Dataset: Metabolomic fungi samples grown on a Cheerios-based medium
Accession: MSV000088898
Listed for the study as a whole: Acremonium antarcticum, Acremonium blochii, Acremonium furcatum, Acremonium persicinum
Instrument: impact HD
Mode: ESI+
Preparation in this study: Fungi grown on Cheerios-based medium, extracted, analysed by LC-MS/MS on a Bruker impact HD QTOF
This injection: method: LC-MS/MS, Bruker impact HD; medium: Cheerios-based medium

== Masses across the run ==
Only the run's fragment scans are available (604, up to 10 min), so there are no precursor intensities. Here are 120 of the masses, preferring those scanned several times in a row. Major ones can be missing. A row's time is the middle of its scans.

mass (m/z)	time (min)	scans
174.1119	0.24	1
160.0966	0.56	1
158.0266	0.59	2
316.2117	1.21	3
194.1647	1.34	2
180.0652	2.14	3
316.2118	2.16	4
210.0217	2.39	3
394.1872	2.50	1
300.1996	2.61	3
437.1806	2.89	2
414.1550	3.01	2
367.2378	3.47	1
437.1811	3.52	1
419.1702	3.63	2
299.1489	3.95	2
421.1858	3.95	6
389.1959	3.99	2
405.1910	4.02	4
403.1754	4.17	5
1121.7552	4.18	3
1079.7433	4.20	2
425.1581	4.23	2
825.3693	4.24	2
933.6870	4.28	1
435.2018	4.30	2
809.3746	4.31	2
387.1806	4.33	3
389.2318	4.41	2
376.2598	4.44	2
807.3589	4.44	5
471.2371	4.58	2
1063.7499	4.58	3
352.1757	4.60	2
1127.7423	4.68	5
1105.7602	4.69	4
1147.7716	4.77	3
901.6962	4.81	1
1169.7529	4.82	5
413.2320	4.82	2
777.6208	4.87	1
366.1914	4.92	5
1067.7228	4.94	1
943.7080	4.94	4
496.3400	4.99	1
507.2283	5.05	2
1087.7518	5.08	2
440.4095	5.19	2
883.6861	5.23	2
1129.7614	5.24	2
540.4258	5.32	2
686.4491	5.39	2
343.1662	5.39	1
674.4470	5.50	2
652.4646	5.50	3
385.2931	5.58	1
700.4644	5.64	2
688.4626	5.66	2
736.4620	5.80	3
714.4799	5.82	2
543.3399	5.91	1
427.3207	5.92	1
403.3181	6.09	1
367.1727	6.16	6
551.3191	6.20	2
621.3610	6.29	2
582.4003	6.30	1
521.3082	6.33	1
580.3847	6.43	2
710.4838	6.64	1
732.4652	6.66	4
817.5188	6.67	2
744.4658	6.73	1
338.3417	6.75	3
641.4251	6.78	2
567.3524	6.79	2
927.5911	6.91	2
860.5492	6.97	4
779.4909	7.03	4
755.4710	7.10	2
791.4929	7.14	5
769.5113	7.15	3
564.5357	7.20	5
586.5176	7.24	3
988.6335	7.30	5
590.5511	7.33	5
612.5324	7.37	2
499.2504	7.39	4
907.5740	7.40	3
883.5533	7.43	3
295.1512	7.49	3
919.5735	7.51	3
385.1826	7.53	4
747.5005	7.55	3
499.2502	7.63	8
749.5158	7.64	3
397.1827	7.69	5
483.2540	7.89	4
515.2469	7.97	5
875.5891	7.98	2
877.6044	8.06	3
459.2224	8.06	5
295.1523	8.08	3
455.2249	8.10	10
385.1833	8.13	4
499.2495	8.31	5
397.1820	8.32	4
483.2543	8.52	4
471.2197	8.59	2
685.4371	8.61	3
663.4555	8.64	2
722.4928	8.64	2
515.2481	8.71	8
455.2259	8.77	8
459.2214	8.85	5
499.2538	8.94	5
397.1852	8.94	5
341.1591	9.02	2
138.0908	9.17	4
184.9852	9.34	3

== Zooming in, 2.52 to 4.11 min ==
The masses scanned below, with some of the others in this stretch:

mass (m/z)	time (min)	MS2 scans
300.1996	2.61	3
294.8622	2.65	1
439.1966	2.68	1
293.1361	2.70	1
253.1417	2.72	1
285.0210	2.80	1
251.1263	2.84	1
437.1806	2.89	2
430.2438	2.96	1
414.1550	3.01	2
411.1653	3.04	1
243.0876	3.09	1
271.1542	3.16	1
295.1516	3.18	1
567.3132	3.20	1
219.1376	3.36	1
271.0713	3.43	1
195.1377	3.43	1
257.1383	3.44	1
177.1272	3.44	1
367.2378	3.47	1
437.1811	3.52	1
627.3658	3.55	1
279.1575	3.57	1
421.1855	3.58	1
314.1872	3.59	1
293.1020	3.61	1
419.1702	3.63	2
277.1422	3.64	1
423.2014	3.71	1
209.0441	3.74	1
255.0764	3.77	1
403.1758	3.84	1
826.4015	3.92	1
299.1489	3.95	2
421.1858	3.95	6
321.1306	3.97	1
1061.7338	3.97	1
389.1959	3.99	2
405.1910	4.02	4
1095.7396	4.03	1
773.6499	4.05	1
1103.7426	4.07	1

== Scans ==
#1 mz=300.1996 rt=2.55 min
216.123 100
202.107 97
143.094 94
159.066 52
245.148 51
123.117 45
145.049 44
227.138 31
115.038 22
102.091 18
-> Tentative composition C12H30NO7+. The call may need more than this one scan.
Peak formulas, by exact mass:
216.123 C10H18NO4+
202.107 C9H16NO4+
159.066 C7H11O4+
145.049 C6H9O4+
123.117 C9H15+
115.038 C5H7O3+

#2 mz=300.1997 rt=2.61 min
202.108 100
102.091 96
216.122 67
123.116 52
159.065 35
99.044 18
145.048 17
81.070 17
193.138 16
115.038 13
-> Reads as magnesium adduct ion (MgC12H31NO4Na+).

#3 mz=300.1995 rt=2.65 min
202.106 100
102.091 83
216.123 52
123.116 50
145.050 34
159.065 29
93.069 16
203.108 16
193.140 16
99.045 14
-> Reads as magnesium adduct ion (MgC12H31NO4Na+).

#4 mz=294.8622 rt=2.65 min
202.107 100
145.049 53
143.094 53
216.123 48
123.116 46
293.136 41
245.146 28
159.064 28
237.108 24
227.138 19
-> No confident formula. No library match.

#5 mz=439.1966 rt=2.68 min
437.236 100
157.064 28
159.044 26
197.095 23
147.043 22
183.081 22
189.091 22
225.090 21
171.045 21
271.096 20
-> Tentative composition C22H31O9+. This ion alone may not settle the call.
Peak formulas, by exact mass:
225.090 C15H13O2+
197.095 C14H13O+
189.091 C12H13O2+
183.081 C13H11O+
159.044 C10H7O2+
157.064 C11H9O+
147.043 C9H7O2+

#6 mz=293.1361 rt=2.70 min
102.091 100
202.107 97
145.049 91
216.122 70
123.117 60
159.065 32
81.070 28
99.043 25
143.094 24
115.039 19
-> Low-mass fragments fit 123.117 C9H15+, 115.039 C5H7O3+, 81.070 C6H9+. No confident formula. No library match.

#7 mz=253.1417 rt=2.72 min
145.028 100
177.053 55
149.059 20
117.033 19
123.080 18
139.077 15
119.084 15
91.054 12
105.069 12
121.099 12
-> Tentative composition C14H21O4+. The call may need more than this one scan. Some main peaks are unassigned, so the spectrum may be mixed.

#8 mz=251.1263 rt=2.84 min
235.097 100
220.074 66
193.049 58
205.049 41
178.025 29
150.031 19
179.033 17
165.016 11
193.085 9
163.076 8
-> Tentative composition C14H19O4+. This scan alone may not settle the call.
Peak formulas, by exact mass:
235.097 C13H15O4+ (CH4 lost)
193.085 C11H13O3+ (C3H6O lost)
193.049 C10H9O4+ (C4H10 lost)
179.033 C9H7O4+ (C5H12 lost)
165.016 C8H5O4+ (C6H14 lost)
163.076 C10H11O2+ (C4H8O2 lost)
Candidates for C14H18O4 [M+H]+, with the chance of each:
9% CCC=C(C)C(=O)C(C)c1cc(O)c(C)c(=O)o1 (in silico)
4% CC(=O)C=C(C)CC(C)c1cc(O)c(C)c(=O)o1 (in silico)
87% none of these

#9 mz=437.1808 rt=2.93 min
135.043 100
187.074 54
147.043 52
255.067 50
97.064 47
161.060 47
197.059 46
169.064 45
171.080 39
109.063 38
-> Tentative composition C22H29O9+.
Peak formulas, by exact mass:
197.059 C13H9O2+
187.074 C12H11O2+
171.080 C12H11O+
169.064 C12H9O+
161.060 C10H9O2+
147.043 C9H7O2+
135.043 C8H7O2+
109.063 C7H9O+
97.064 C6H9O+

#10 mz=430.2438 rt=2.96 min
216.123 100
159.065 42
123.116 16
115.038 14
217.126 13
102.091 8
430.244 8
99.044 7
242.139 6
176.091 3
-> Likely COC(=O)CCC(=O)OCCN1C(C)(C)CC(OC(=O)CCC(=O)OC)CC1(C)C (C21H35NO8, [M+H]+). Class: Carboxylic acids and derivatives.
Peak formulas, by exact mass:
430.244 precursor
242.139 C12H20NO4+ (C9H16O4 lost)
216.123 C10H18NO4+
159.065 C7H11O4+ (*CCOC(=O)CCC(=O)OC)
123.116 C9H15+
115.038 C5H7O3+ (*C(=O)CCC(=O)OC)
102.091 C5H12NO+
99.044 C5H7O2+
Candidates for C21H35NO8 [M+H]+, with the chance of each:
78% COC(=O)CCC(=O)OCCN1C(C)(C)CC(OC(=O)CCC(=O)OC)CC1(C)C
22% none of these

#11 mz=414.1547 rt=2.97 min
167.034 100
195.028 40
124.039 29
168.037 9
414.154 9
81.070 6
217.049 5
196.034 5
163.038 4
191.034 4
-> Likely formula C22H23NO7 ([M+H]+, ion C22H24NO7+).
Peak formulas, by exact mass:
414.154 precursor
217.049 C12H9O4+ (C10H15NO3 lost)
195.028 C9H7O5+
191.034 C10H7O4+
167.034 C8H7O4+
163.038 C9H7O3+
124.039 C6H6NO2+
81.070 C6H9+

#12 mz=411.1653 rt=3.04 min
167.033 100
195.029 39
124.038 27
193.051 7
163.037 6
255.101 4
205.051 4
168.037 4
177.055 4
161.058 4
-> Tentative composition C20H27O9+. This scan alone may not settle the call.
Peak formulas, by exact mass:
195.029 C9H7O5+
167.033 C8H7O4+
163.037 C9H7O3+

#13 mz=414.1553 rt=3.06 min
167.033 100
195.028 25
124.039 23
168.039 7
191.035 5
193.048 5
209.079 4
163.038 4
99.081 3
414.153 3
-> Likely formula C22H23NO7 ([M+H]+, ion C22H24NO7+).
Peak formulas, by exact mass:
414.153 precursor
209.079 C11H13O4+
195.028 C9H7O5+
193.048 C10H9O4+
167.033 C8H7O4+
163.038 C9H7O3+
124.039 C6H6NO2+

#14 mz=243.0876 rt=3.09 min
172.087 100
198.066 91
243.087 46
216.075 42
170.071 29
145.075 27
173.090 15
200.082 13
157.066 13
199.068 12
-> [M+H]+ of C12H10N4O2. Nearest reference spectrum lumichrome, Cc1cc2nc3[nH]c(=O)[nH]c(=O)c3nc2cc1C; the fit is partial, so an isomer is as likely.
Peak formulas, by exact mass:
243.087 precursor
216.075 C11H10N3O2+ (HCN lost)
200.082 C11H10N3O+ (HNCO lost)
198.066 C11H8N3O+ (CH3NO lost)
172.087 C10H10N3+ (C2HNO2 lost)
170.071 C10H8N3+ (C2H3NO2 lost)
145.075 C9H9N2+ (C3H2N2O2 lost)

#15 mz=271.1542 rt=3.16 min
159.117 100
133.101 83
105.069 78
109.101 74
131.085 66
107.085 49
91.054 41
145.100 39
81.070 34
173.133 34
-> Likely formula C14H22O5 ([M+H]+, ion C14H23O5+).
Peak formulas, by exact mass:
173.133 C13H17+
159.117 C12H15+
145.100 C11H13+
133.101 C10H13+ (C4H10O5 lost)
131.085 C10H11+
109.101 C8H13+ (C6H10O5 lost)
107.085 C8H11+ (C6H12O5 lost)
105.069 C8H9+ (C6H14O5 lost)
91.054 C7H7+ (C7H16O5 lost)
81.070 C6H9+ (C8H14O5 lost)

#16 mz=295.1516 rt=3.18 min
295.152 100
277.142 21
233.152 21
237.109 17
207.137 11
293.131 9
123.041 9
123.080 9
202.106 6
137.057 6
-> Formula candidates: C14H24NaO5+, score 0.09. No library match.

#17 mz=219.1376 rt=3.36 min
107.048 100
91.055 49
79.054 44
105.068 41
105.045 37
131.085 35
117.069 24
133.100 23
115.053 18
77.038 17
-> Composition C14H19O2+; not identified further.
Peak formulas, by exact mass:
133.100 C10H13+ (C4H6O2 lost)
131.085 C10H11+ (C4H8O2 lost)
117.069 C9H9+ (C5H10O2 lost)
115.053 C9H7+ (C5H12O2 lost)
107.048 C7H7O+ (C7H12O lost)
105.068 C8H9+ (C6H10O2 lost)
91.055 C7H7+ (C7H12O2 lost)
79.054 C6H7+ (C8H12O2 lost)
77.038 C6H5+ (C8H14O2 lost)

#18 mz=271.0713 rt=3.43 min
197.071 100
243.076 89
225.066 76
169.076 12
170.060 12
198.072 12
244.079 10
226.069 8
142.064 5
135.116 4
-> Likely formula C14H10N2O4 ([M+H]+, ion C14H11N2O4+).
Peak formulas, by exact mass:
243.076 C13H11N2O3+ (CO lost)
225.066 C13H9N2O2+ (CH2O2 lost)
197.071 C12H9N2O+ (C2H2O3 lost)
170.060 C11H8NO+ (C3H3NO3 lost)
169.076 C11H9N2+ (C3H2O4 lost)
142.064 C10H8N+ (C4H3NO4 lost)

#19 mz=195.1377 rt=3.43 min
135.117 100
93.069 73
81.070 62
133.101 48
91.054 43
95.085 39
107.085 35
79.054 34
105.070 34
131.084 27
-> Composition C12H19O2+; not identified further.
Peak formulas, by exact mass:
135.117 C10H15+ (C2H4O2 lost)
133.101 C10H13+ (C2H6O2 lost)
131.084 C10H11+
107.085 C8H11+ (C4H8O2 lost)
105.070 C8H9+ (C4H10O2 lost)
95.085 C7H11+ (C5H8O2 lost)
93.069 C7H9+ (C5H10O2 lost)
91.054 C7H7+ (C5H12O2 lost)
81.070 C6H9+ (C6H10O2 lost)
79.054 C6H7+ (C6H12O2 lost)

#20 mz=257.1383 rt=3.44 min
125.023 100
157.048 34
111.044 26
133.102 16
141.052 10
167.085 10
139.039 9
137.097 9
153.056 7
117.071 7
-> Likely formula C13H20O5 ([M+H]+, ion C13H21O5+).
Peak formulas, by exact mass:
167.085 C13H11+
157.048 C7H9O4+ (C6H12O lost)
139.039 C7H7O3+ (C6H14O2 lost)
133.102 C10H13+ (C3H8O5 lost)
125.023 C6H5O3+ (C7H16O2 lost)
111.044 C6H7O2+ (C7H14O3 lost)
Candidates for C13H20O5 [M+H]+, with the chance of each:
45% Nodulisporipyrone B, CCCCCC(O)C(O)c1cc(OC)cc(=O)o1
13% Xylapyrone B, COc1cc(C(O)CCCCC(C)O)oc(=O)c1
42% none of these

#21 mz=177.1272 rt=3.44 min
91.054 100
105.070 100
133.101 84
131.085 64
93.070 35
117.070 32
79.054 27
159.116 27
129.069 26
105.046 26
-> Composition C12H17O+; not identified further.
Peak formulas, by exact mass:
159.116 C12H15+ (H2O lost)
133.101 C10H13+ (C2H4O lost)
131.085 C10H11+ (C2H6O lost)
129.069 C10H9+
117.070 C9H9+ (C3H8O lost)
105.070 C8H9+ (C4H8O lost)
93.070 C7H9+ (C5H8O lost)
91.054 C7H7+ (C5H10O lost)
79.054 C6H7+ (C6H10O lost)

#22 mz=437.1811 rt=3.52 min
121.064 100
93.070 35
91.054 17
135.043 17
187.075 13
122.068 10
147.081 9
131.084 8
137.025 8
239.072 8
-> Tentative composition C22H29O9+. This ion alone may not settle the call.
Peak formulas, by exact mass:
187.075 C12H11O2+
147.081 C10H11O+
135.043 C8H7O2+
131.084 C10H11+
121.064 C8H9O+
93.070 C7H9+
91.054 C7H7+

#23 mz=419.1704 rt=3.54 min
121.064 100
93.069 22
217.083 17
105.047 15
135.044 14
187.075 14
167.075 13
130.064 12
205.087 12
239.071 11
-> Likely formula C22H26O8 ([M+H]+, ion C22H27O8+).
Peak formulas, by exact mass:
239.071 C15H11O3+ (C7H16O5 lost)
217.083 C13H13O3+
205.087 C12H13O3+
187.075 C12H11O2+
135.044 C8H7O2+
121.064 C8H9O+
93.069 C7H9+

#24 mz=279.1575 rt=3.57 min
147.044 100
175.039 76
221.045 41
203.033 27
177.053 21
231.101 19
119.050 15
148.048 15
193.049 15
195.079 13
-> No confident formula. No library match.

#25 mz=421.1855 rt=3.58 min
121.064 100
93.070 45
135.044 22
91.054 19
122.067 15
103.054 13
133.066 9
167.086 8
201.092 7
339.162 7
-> Tentative composition C22H29O8+.
Peak formulas, by exact mass:
201.092 C13H13O2+
167.086 C13H11+
135.044 C8H7O2+
133.066 C9H9O+
121.064 C8H9O+
103.054 C8H7+
93.070 C7H9+
91.054 C7H7+

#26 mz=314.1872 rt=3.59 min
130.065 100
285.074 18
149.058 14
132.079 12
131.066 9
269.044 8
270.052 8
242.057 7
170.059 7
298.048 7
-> Likely formula C18H23N3O2 ([M+H]+, ion C18H24N3O2+).
Peak formulas, by exact mass:
170.059 C11H8NO+ (C7H16N2O lost)
149.058 C9H9O2+ (C9H15N3 lost)
130.065 C9H8N+ (C9H16N2O2 lost)

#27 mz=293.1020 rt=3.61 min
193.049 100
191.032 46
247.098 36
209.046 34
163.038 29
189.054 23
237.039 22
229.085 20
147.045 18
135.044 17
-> Likely formula C15H16O6 ([M+H]+, ion C15H17O6+).
Peak formulas, by exact mass:
247.098 C14H15O4+ (CH2O2 lost)
237.039 C11H9O6+ (C4H8 lost)
229.085 C14H13O3+ (CH2O2 + H2O lost)
193.049 C10H9O4+ (C5H8O2 lost)
191.032 C10H7O4+ (C5H10O2 lost)
189.054 C11H9O3+ (C4H8O3 lost)
163.038 C9H7O3+ (C6H10O3 lost)
135.044 C8H7O2+ (C7H10O4 lost)

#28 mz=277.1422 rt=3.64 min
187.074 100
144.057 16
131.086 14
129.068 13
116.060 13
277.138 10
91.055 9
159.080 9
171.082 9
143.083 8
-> Likely formula C16H20O4 ([M+H]+, ion C16H21O4+).
Peak formulas, by exact mass:
187.074 C12H11O2+ (C4H10O2 lost)
159.080 C11H11O+ (C5H10O3 lost)
131.086 C10H11+ (C6H10O4 lost)
129.068 C10H9+ (C6H12O4 lost)
91.055 C7H7+ (C9H14O4 lost)

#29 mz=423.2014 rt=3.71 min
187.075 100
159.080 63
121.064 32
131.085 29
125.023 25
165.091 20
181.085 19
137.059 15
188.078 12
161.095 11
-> Tentative composition C22H31O8+. This ion alone may not settle the call.
Peak formulas, by exact mass:
187.075 C12H11O2+
181.085 C10H13O3+
165.091 C10H13O2+
161.095 C11H13O+
159.080 C11H11O+
131.085 C10H11+
125.023 C6H5O3+
121.064 C8H9O+

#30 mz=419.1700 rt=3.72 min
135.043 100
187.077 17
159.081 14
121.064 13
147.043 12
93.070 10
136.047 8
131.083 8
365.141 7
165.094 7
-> Tentative composition C22H27O8+.
Peak formulas, by exact mass:
147.043 C9H7O2+
135.043 C8H7O2+
121.064 C8H9O+
93.070 C7H9+

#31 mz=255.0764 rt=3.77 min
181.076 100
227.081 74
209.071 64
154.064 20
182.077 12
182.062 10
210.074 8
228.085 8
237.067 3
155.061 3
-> Likely formula C14H10N2O3 ([M+H]+, ion C14H11N2O3+).
Peak formulas, by exact mass:
227.081 C13H11N2O2+ (CO lost)
209.071 C13H9N2O+ (CH2O2 lost)
181.076 C12H9N2+ (C2H2O3 lost)
154.064 C11H8N+ (C3H3NO3 lost)
Candidates for C14H10N2O3 [M+H]+, with the chance of each:
15% 9H-Pyrido(3,4-b)indole-3-carboxylic acid, 1-acetyl-, CC(=O)c1nc(C(=O)O)cc2c1[nH]c1ccccc12
10% O=C(O)c1cc2c([nH]c3ccccc32)c(C=CO)n1 (in silico)
75% none of these

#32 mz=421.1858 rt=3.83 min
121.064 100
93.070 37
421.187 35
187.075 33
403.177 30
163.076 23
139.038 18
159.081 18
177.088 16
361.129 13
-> Likely formula C22H28O8 ([M+H]+, ion C22H29O8+).
Peak formulas, by exact mass:
421.187 precursor
403.177 C22H27O7+ (H2O lost)
361.129 C19H21O7+ (C3H8O lost)
187.075 C12H11O2+
163.076 C10H11O2+
159.081 C11H11O+
139.038 C7H7O3+
121.064 C8H9O+
93.070 C7H9+
Candidates for C22H28O8 [M+H]+, with the chance of each:
21% CC=CC=CC=CC1=C2C(=O)OC(C)CC(O)CC(O)C3(O)C(=O)CC(O)C(O1)C23
79% none of these

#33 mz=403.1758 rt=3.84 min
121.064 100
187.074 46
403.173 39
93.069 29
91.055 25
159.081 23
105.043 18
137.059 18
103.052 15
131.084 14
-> Tentative composition C22H27O7+.
Peak formulas, by exact mass:
403.173 precursor
187.074 C12H11O2+
159.081 C11H11O+
121.064 C8H9O+
93.069 C7H9+
91.055 C7H7+

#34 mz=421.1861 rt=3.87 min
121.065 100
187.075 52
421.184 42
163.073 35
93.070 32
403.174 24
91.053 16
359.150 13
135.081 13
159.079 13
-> Likely formula C22H28O8 ([M+H]+, ion C22H29O8+).
Peak formulas, by exact mass:
421.184 precursor
403.174 C22H27O7+ (H2O lost)
359.150 C20H23O6+ (C2H6O2 lost)
187.075 C12H11O2+
159.079 C11H11O+
135.081 C9H11O+
121.065 C8H9O+
93.070 C7H9+
91.053 C7H7+
Candidates for C22H28O8 [M+H]+, with the chance of each:
21% CC=CC=CC=CC1=C2C(=O)OC(C)CC(O)CC(O)C3(O)C(=O)CC(O)C(O1)C23
79% none of these

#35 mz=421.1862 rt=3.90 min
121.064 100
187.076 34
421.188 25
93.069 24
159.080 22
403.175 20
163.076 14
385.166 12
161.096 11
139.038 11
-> Likely formula C22H28O8 ([M+H]+, ion C22H29O8+).
Peak formulas, by exact mass:
421.188 precursor
403.175 C22H27O7+ (H2O lost)
385.166 C22H25O6+ (2 H2O lost)
187.076 C12H11O2+
163.076 C10H11O2+
161.096 C11H13O+
159.080 C11H11O+
139.038 C7H7O3+
121.064 C8H9O+
93.069 C7H9+
Candidates for C22H28O8 [M+H]+, with the chance of each:
21% CC=CC=CC=CC1=C2C(=O)OC(C)CC(O)CC(O)C3(O)C(=O)CC(O)C(O1)C23
79% none of these

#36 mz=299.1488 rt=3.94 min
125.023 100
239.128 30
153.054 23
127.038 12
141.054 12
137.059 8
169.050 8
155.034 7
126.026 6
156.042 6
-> Likely formula C15H22O6 ([M+H]+, ion C15H23O6+).
Peak formulas, by exact mass:
239.128 C13H19O4+ (C2H4O2 lost)
169.050 C8H9O4+ (C7H14O2 lost)
155.034 C7H7O4+ (C8H16O2 lost)
153.054 C8H9O3+ (C7H14O3 lost)
141.054 C7H9O3+ (C8H14O3 lost)
127.038 C6H7O3+ (C9H16O3 lost)
125.023 C6H5O3+ (C9H18O3 lost)
Candidates for C15H22O6 [M+H]+, with the chance of each:
20% CCCCCC(OC(C)=O)C(O)c1cc(OC)cc(=O)o1 (in silico)
80% none of these

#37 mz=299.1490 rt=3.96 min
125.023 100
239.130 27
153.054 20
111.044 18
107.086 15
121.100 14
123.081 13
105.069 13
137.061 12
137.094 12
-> Likely formula C15H22O6 ([M+H]+, ion C15H23O6+).
Peak formulas, by exact mass:
153.054 C8H9O3+ (C7H14O3 lost)
137.094 C9H13O+ (C6H10O5 lost)
125.023 C6H5O3+ (C9H18O3 lost)
123.081 C8H11O+ (C7H12O5 lost)
121.100 C9H13+ (C6H10O6 lost)
111.044 C6H7O2+ (C9H16O4 lost)
107.086 C8H11+ (C7H12O6 lost)
105.069 C8H9+ (C7H14O6 lost)

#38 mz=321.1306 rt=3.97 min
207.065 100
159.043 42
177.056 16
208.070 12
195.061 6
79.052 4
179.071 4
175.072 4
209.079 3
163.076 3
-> Elutes with scan 36, and the two masses fit one molecule, C15H22O6, as [M+H]+ there and [M+Na]+ here. Without that clue: Likely mycophenolic acid, COc1c(C)c2c(c(O)c1CC=C(C)CCC(=O)O)C(=O)OC2 (C17H20O6, [M+H]+). Class: Isocoumarans.
Peak formulas, by exact mass:
207.065 C11H11O4+ (*Cc1c(O)c2c(c(C)c1OC)COC2=O)
179.071 C10H11O3+ (C7H10O3 lost)
159.043 C10H7O2+ (C7H14O4 lost)
Candidates for C17H20O6 [M+H]+, with the chance of each:
81% mycophenolic acid, COc1c(C)c2c(c(O)c1CC=C(C)CCC(=O)O)C(=O)OC2
19% none of these

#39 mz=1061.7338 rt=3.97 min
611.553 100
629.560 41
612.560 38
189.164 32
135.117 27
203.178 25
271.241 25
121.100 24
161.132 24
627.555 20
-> Likely formula C57H104O17 ([M+H]+, ion C57H105O17+). Class: Prenol lipids.
Peak formulas, by exact mass:
627.555 C38H75O6+
271.241 C20H31+
203.178 C15H23+
189.164 C14H21+
161.132 C12H17+
135.117 C10H15+
121.100 C9H13+
Candidates for C57H104O17 [M+H]+, with the chance of each:
6% CC(=CCCC(C)=CCOC1OC(CO)C(O)C(O)C1O)CCC=C(C)CCCC(C)(O)CCCC(C)(O)CCCC(C)(O)CCCC(C)(CCCC(C)(O)CCC1OC1(C)C)OC1OC(CO)C(O)C(O)C1O (in silico)
5% CC(=CCCC(C)=CCOC1OC(CO)C(O)C(O)C1O)CCC=C(C)CCCC(C)(O)CCCC(C)(O)CCCC(C)(CCCC(C)(O)CCCC(C)(O)CCC1OC1(C)C)OC1OC(CO)C(O)C(O)C1O (in silico)
89% none of these

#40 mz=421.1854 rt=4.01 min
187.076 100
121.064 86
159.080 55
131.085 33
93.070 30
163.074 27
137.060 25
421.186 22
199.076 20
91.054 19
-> Likely formula C22H28O8 ([M+H]+, ion C22H29O8+).
Peak formulas, by exact mass:
421.186 precursor
199.076 C13H11O2+
187.076 C12H11O2+
163.074 C10H11O2+
159.080 C11H11O+
131.085 C10H11+
121.064 C8H9O+
93.070 C7H9+
91.054 C7H7+
Candidates for C22H28O8 [M+H]+, with the chance of each:
20% CC=CC=CC=CC1=C2C(=O)OC(C)CC(O)CC(O)C3(O)C(=O)CC(O)C(O1)C23
80% none of these

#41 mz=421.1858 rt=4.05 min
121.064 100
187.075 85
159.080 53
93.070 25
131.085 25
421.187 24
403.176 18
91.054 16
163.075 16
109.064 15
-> Likely formula C22H28O8 ([M+H]+, ion C22H29O8+).
Peak formulas, by exact mass:
421.187 precursor
403.176 C22H27O7+ (H2O lost)
187.075 C12H11O2+
163.075 C10H11O2+
159.080 C11H11O+
131.085 C10H11+
121.064 C8H9O+
109.064 C7H9O+
93.070 C7H9+
91.054 C7H7+
Candidates for C22H28O8 [M+H]+, with the chance of each:
21% CC=CC=CC=CC1=C2C(=O)OC(C)CC(O)CC(O)C3(O)C(=O)CC(O)C(O1)C23
79% none of these

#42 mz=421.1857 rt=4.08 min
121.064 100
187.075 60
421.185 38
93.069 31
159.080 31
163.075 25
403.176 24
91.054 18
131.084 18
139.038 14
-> Likely formula C22H28O8 ([M+H]+, ion C22H29O8+).
Peak formulas, by exact mass:
421.185 precursor
403.176 C22H27O7+ (H2O lost)
187.075 C12H11O2+
163.075 C10H11O2+
159.080 C11H11O+
139.038 C7H7O3+
131.084 C10H11+
121.064 C8H9O+
93.069 C7H9+
91.054 C7H7+
Candidates for C22H28O8 [M+H]+, with the chance of each:
21% CC=CC=CC=CC1=C2C(=O)OC(C)CC(O)CC(O)C3(O)C(=O)CC(O)C(O1)C23
79% none of these

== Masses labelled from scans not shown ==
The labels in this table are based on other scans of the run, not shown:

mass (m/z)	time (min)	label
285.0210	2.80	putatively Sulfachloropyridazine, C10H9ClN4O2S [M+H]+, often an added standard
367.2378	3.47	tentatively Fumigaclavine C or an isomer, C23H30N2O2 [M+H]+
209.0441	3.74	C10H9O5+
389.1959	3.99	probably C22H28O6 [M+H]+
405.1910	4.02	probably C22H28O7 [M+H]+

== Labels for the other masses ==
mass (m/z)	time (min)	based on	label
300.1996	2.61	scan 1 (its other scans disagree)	tentatively C12H30NO7+
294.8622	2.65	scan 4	unlabelled
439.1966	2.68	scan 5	tentatively C22H31O9+
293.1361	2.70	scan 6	unlabelled
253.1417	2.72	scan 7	tentatively C14H21O4+ (the spectrum may be mixed)
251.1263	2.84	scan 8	tentatively C14H19O4+
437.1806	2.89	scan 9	tentatively C22H29O9+
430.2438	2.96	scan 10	likely COC(=O)CCC(=O)OCCN1C(C)(C)CC(OC(=O)CCC(=O)OC)CC1(C)C, C21H35NO8 [M+H]+, usually a lab contaminant
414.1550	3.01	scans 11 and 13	probably C22H23NO7 [M+H]+
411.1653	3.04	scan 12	tentatively C20H27O9+
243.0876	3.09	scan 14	tentatively lumichrome or an isomer, C12H10N4O2 [M+H]+
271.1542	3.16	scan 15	probably C14H22O5 [M+H]+
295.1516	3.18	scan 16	unlabelled
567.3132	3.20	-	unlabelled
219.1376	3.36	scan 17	C14H19O2+
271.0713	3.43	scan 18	probably C14H10N2O4 [M+H]+
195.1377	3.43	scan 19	C12H19O2+
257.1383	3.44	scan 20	probably C13H20O5 [M+H]+
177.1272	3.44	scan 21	C12H17O+
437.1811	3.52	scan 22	tentatively C22H29O9+
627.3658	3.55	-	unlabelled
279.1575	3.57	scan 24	unlabelled
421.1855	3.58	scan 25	tentatively C22H29O8+
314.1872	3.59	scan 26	probably C18H23N3O2 [M+H]+
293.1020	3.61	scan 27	probably C15H16O6 [M+H]+
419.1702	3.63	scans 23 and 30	probably C22H26O8 [M+H]+
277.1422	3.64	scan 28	probably C16H20O4 [M+H]+
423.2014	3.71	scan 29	tentatively C22H31O8+
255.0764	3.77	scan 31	probably C14H10N2O3 [M+H]+
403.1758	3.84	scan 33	tentatively C22H27O7+
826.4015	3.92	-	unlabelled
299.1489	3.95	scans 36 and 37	probably C15H22O6 [M+H]+
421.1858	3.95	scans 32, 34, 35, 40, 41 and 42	probably C22H28O8 [M+H]+
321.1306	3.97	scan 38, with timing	likely mycophenolic acid, C17H20O6 [M+H]+, though it may just be [M+Na]+ of the molecule that gives 299.1489 (C15H22O6)
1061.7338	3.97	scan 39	probably C57H104O17 [M+H]+
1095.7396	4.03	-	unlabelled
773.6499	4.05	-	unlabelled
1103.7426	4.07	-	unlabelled